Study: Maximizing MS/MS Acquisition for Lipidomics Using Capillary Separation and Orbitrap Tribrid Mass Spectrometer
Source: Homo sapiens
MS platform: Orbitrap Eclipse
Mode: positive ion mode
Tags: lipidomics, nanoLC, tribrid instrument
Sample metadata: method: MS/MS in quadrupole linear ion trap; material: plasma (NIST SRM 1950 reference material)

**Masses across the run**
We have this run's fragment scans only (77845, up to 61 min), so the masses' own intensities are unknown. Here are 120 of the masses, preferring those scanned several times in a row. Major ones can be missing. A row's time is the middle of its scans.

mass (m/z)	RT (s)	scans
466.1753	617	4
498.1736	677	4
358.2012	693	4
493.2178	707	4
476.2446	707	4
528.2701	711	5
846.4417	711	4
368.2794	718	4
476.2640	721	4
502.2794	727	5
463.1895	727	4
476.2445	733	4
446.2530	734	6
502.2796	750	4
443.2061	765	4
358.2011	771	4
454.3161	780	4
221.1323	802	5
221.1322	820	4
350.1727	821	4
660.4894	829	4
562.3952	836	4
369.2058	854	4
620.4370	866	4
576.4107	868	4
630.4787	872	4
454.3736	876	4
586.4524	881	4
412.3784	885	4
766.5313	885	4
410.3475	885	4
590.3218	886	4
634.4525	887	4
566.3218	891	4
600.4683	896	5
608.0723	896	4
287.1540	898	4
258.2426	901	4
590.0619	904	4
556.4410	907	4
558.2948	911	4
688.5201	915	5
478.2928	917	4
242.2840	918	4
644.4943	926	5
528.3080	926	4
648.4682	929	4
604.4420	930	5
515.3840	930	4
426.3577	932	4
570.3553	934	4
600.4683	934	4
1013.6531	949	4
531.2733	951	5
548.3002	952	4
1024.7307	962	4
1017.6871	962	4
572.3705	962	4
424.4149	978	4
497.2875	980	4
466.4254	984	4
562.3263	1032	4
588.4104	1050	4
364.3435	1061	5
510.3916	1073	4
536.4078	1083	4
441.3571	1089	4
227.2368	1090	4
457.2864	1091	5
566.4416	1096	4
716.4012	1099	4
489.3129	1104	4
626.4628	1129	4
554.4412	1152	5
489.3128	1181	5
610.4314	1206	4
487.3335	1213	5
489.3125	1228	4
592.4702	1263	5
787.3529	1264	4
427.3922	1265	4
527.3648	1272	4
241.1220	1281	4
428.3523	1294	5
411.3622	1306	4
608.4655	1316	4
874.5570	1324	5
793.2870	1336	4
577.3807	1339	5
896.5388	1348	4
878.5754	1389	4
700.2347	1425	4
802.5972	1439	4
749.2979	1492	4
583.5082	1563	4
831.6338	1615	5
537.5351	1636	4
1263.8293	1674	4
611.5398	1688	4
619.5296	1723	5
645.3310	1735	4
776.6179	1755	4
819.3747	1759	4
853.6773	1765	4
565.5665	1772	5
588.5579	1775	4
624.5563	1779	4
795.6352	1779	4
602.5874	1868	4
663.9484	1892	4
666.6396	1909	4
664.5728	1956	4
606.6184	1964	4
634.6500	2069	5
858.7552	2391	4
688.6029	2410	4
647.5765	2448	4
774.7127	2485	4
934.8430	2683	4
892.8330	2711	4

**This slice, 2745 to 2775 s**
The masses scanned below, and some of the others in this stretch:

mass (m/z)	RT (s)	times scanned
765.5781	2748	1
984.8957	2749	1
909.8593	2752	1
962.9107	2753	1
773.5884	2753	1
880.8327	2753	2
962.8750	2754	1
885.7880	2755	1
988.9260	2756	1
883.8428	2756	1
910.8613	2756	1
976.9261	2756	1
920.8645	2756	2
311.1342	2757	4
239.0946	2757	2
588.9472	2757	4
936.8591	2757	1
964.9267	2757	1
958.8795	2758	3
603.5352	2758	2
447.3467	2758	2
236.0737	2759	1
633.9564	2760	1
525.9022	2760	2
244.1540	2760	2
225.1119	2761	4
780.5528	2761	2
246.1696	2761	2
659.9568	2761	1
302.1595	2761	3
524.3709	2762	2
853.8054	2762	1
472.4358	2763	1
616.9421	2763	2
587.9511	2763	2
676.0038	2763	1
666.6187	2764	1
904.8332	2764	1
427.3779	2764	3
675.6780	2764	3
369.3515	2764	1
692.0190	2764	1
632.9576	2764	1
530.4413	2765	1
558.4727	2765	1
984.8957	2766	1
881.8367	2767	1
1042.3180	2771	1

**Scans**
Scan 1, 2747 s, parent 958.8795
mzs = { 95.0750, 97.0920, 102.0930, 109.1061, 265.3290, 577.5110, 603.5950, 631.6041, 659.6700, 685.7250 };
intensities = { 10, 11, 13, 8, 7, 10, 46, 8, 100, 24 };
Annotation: The ion is C61H116NO6+. (p = 0.98) Likely class: Glycerolipids.

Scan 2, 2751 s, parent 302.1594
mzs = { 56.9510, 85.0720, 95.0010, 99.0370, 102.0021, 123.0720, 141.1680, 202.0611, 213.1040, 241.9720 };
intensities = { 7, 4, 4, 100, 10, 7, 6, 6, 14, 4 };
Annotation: The ion is C14H24NO6+. A better scan would help confirm this. Much of the strong signal is not assigned to this ion.

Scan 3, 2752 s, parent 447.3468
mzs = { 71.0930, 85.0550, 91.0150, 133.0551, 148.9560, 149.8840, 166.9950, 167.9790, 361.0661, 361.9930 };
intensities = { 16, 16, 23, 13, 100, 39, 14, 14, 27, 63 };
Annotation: Ion formula probably C28H47O4+. Much of the strong signal is not assigned to this ion.

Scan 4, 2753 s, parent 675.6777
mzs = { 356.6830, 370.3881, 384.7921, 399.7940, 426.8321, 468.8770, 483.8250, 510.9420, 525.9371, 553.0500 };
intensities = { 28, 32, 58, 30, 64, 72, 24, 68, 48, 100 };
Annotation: Reads as inorganic or metal-containing ion. (p = 0.65)

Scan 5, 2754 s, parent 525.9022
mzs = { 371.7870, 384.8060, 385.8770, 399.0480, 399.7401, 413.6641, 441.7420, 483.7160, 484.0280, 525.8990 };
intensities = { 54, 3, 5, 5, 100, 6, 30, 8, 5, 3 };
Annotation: Reads as inorganic or metal-containing ion. (p = 0.80)

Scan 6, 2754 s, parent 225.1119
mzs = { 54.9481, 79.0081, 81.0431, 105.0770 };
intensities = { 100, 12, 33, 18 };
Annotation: The ion is C12H17O4+. A better scan would help confirm this. Much of the strong signal is not assigned to this ion.

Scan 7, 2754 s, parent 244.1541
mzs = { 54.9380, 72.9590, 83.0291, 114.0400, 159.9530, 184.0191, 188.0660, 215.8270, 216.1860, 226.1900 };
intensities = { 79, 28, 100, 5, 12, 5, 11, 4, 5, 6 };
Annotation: The ion is C12H22NO4+. A better scan would help confirm this. Much of the strong signal is not assigned to this ion.

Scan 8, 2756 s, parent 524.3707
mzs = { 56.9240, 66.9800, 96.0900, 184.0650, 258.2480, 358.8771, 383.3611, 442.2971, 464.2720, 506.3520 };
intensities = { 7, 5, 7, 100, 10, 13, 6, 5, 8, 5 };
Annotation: Ion formula probably C26H55NO7P+. (p = 0.85)

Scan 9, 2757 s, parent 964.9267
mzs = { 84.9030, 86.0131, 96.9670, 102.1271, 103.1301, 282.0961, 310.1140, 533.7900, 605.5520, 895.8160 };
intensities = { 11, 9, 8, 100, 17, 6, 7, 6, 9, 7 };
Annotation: Ion formula probably C61H122NO6+. (p = 0.81) Likely class: Glycerolipids.

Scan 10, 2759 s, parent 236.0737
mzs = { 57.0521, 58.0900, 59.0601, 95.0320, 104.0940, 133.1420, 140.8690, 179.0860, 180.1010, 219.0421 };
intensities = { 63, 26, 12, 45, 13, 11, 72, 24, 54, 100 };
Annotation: No annotation.

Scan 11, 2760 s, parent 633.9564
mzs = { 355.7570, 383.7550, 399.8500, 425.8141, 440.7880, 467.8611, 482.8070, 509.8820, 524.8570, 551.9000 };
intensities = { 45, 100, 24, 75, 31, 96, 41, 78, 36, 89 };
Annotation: Reads as inorganic or metal-containing ion. (p = 0.65)

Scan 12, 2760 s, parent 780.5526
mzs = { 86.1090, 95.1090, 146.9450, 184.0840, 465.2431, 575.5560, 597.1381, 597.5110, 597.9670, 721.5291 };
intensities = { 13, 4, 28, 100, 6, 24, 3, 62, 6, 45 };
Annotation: Ion formula probably C44H79NO8P+. Much of the strong signal is not assigned to this ion.

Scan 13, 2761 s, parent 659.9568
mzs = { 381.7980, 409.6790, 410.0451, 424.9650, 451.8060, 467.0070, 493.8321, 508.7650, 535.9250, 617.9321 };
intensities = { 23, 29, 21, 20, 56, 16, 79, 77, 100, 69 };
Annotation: Reads as inorganic or metal-containing ion. (p = 0.65)

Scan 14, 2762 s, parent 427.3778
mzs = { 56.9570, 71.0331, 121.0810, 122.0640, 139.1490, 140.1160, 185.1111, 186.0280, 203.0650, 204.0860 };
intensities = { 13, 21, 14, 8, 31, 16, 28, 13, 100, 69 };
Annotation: The ion is C26H51O4+. A better scan would help confirm this. Much of the strong signal is not assigned to this ion.

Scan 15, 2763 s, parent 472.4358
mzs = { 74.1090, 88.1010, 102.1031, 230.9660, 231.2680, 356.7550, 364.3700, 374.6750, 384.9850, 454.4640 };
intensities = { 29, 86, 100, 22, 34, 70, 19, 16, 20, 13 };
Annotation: Ion formula probably C28H58NO4+. Much of the strong signal is not assigned to this ion.

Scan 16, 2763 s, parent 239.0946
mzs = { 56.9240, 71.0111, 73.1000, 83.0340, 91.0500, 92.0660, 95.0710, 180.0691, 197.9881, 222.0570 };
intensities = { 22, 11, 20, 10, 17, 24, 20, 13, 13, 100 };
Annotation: No confident match or formula.

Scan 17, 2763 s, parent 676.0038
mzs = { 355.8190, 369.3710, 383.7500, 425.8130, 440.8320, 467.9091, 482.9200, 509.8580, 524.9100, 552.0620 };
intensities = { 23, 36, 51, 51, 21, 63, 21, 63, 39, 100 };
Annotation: Reads as inorganic or metal-containing ion. (p = 0.65)

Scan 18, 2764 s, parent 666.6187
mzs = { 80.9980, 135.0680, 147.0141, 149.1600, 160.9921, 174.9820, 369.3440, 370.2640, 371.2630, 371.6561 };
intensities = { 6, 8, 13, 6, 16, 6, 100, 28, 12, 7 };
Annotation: Ion formula probably C45H80NO2+. Much of the strong signal is not assigned to this ion.

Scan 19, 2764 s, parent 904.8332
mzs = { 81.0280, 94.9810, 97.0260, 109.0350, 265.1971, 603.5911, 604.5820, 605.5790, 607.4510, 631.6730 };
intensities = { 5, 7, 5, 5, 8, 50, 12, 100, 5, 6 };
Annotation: Ion formula probably C57H110NO6+.

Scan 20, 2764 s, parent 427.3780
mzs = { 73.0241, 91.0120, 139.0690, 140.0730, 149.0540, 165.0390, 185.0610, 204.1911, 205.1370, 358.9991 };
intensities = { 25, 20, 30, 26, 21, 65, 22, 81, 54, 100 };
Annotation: The ion is C26H51O4+. A better scan would help confirm this. Much of the strong signal is not assigned to this ion.

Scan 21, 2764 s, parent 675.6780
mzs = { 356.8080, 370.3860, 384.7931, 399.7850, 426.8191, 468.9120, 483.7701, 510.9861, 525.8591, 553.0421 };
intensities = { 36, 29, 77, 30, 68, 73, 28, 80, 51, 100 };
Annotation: Reads as inorganic or metal-containing ion. (p = 0.65)

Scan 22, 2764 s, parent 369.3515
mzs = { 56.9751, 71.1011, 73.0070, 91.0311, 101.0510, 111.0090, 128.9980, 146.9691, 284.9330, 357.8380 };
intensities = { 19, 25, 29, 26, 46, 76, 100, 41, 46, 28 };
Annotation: Ion formula probably C27H45+. Possibly formed in the source. Much of the strong signal is not assigned to this ion.

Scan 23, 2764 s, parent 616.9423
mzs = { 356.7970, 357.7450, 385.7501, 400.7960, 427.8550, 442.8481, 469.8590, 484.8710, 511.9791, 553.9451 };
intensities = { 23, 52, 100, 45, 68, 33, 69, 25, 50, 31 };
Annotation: Reads as inorganic or metal-containing ion. (p = 0.65)

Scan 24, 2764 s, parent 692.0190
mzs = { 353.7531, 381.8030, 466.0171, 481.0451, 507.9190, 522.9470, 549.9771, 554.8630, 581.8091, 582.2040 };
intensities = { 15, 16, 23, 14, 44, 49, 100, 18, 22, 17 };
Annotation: Reads as inorganic or metal-containing ion. (p = 0.65)

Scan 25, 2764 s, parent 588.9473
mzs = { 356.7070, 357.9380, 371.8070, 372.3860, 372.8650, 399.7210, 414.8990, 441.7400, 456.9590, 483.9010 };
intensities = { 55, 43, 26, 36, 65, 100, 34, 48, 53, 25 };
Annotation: Reads as inorganic or metal-containing ion. (p = 0.65)

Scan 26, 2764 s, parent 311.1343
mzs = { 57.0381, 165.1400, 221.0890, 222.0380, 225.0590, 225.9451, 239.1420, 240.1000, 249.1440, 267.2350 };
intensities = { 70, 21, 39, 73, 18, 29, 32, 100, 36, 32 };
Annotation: Reads as siloxane background ion. A better scan would help confirm this. (p = 0.93)

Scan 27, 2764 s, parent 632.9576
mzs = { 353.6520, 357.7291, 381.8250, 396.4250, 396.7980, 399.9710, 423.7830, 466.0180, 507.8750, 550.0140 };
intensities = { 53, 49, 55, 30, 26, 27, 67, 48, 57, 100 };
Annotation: Reads as inorganic or metal-containing ion. (p = 0.65)

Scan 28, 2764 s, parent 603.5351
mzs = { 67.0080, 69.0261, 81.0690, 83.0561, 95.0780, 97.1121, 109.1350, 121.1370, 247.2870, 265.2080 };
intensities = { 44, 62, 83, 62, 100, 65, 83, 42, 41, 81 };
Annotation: Ion formula probably C39H71O4+.

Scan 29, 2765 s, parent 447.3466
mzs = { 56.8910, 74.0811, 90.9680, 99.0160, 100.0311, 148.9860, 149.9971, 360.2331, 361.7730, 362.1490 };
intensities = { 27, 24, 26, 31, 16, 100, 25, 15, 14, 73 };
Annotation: Ion formula probably C28H47O4+. Much of the strong signal is not assigned to this ion.

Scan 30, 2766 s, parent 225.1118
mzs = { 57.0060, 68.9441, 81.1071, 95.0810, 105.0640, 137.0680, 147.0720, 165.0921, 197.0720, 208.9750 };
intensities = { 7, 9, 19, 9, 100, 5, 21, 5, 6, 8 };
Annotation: The ion is C12H17O4+. A better scan would help confirm this.

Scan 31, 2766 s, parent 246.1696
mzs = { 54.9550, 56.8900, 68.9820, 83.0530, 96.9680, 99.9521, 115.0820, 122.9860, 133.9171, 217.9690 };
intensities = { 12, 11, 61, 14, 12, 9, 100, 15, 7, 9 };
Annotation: Ion formula probably C12H24NO4+. Much of the strong signal is not assigned to this ion.

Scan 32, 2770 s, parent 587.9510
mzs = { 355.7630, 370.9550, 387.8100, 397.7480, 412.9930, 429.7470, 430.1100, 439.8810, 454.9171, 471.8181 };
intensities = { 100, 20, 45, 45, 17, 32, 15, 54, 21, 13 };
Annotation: Reads as inorganic or metal-containing ion. (p = 0.65)

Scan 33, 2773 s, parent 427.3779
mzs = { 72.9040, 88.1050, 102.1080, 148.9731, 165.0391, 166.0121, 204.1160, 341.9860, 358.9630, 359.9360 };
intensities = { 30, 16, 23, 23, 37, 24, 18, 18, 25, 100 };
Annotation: The ion is C26H51O4+. A better scan would help confirm this. Much of the strong signal is not assigned to this ion.

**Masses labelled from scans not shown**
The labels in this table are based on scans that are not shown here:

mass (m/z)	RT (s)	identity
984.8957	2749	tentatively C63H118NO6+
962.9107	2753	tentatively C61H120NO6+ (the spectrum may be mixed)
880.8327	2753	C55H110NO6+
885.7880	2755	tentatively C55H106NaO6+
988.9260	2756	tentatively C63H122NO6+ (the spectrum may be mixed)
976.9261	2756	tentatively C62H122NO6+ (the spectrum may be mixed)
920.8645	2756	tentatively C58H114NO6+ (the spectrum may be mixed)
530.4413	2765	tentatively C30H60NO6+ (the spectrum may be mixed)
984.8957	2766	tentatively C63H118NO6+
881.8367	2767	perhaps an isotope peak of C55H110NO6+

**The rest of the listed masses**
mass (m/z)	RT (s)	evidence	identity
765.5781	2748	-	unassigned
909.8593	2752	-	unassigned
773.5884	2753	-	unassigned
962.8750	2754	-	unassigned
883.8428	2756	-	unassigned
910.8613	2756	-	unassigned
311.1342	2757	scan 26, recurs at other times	probably a siloxane background ion (perhaps background, or a peak's tail)
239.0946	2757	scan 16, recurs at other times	unassigned (perhaps background, or a peak's tail)
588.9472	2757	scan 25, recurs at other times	probably an inorganic or metal-containing ion (perhaps background, or a peak's tail)
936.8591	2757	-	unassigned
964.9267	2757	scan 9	tentatively C61H122NO6+
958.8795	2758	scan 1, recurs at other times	C61H116NO6+ (perhaps background, or a peak's tail)
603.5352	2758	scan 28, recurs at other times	tentatively C39H71O4+ (perhaps background, or a peak's tail)
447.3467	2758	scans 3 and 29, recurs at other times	tentatively C28H47O4+ (the spectrum may be mixed) (perhaps background, or a peak's tail)
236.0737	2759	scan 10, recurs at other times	unassigned (perhaps background, or a peak's tail)
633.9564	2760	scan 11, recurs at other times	probably an inorganic or metal-containing ion (perhaps background, or a peak's tail)
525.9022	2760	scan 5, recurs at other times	probably an inorganic or metal-containing ion (perhaps background, or a peak's tail)
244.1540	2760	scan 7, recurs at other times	probably C12H22NO4+ (the spectrum may be mixed) (perhaps background, or a peak's tail)
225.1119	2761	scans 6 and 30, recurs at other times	probably C12H17O4+ (the spectrum may be mixed) (perhaps background, or a peak's tail)
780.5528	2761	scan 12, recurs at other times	tentatively C44H79NO8P+ (the spectrum may be mixed) (perhaps background, or a peak's tail)
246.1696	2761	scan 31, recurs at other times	tentatively C12H24NO4+ (the spectrum may be mixed) (perhaps background, or a peak's tail)
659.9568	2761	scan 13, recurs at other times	probably an inorganic or metal-containing ion (perhaps background, or a peak's tail)
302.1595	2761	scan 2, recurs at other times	probably C14H24NO6+ (the spectrum may be mixed) (perhaps background, or a peak's tail)
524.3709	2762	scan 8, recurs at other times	tentatively C26H55NO7P+ (perhaps background, or a peak's tail)
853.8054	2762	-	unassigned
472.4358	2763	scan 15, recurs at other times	tentatively C28H58NO4+ (the spectrum may be mixed) (perhaps background, or a peak's tail)
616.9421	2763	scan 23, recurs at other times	probably an inorganic or metal-containing ion (perhaps background, or a peak's tail)
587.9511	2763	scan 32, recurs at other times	probably an inorganic or metal-containing ion (perhaps background, or a peak's tail)
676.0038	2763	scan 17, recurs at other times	probably an inorganic or metal-containing ion (perhaps background, or a peak's tail)
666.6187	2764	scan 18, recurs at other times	tentatively C45H80NO2+ (the spectrum may be mixed) (perhaps background, or a peak's tail)
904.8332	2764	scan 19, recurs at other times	tentatively C57H110NO6+ (perhaps background, or a peak's tail)
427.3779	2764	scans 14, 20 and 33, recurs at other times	probably C26H51O4+ (the spectrum may be mixed) (perhaps background, or a peak's tail)
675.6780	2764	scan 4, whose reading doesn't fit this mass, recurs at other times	unassigned (perhaps background, or a peak's tail)
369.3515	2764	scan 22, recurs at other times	tentatively C27H45+ (the spectrum may be mixed) (perhaps background, or a peak's tail)
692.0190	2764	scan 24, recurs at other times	probably an inorganic or metal-containing ion (perhaps background, or a peak's tail)
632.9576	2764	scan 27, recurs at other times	probably an inorganic or metal-containing ion (perhaps background, or a peak's tail)
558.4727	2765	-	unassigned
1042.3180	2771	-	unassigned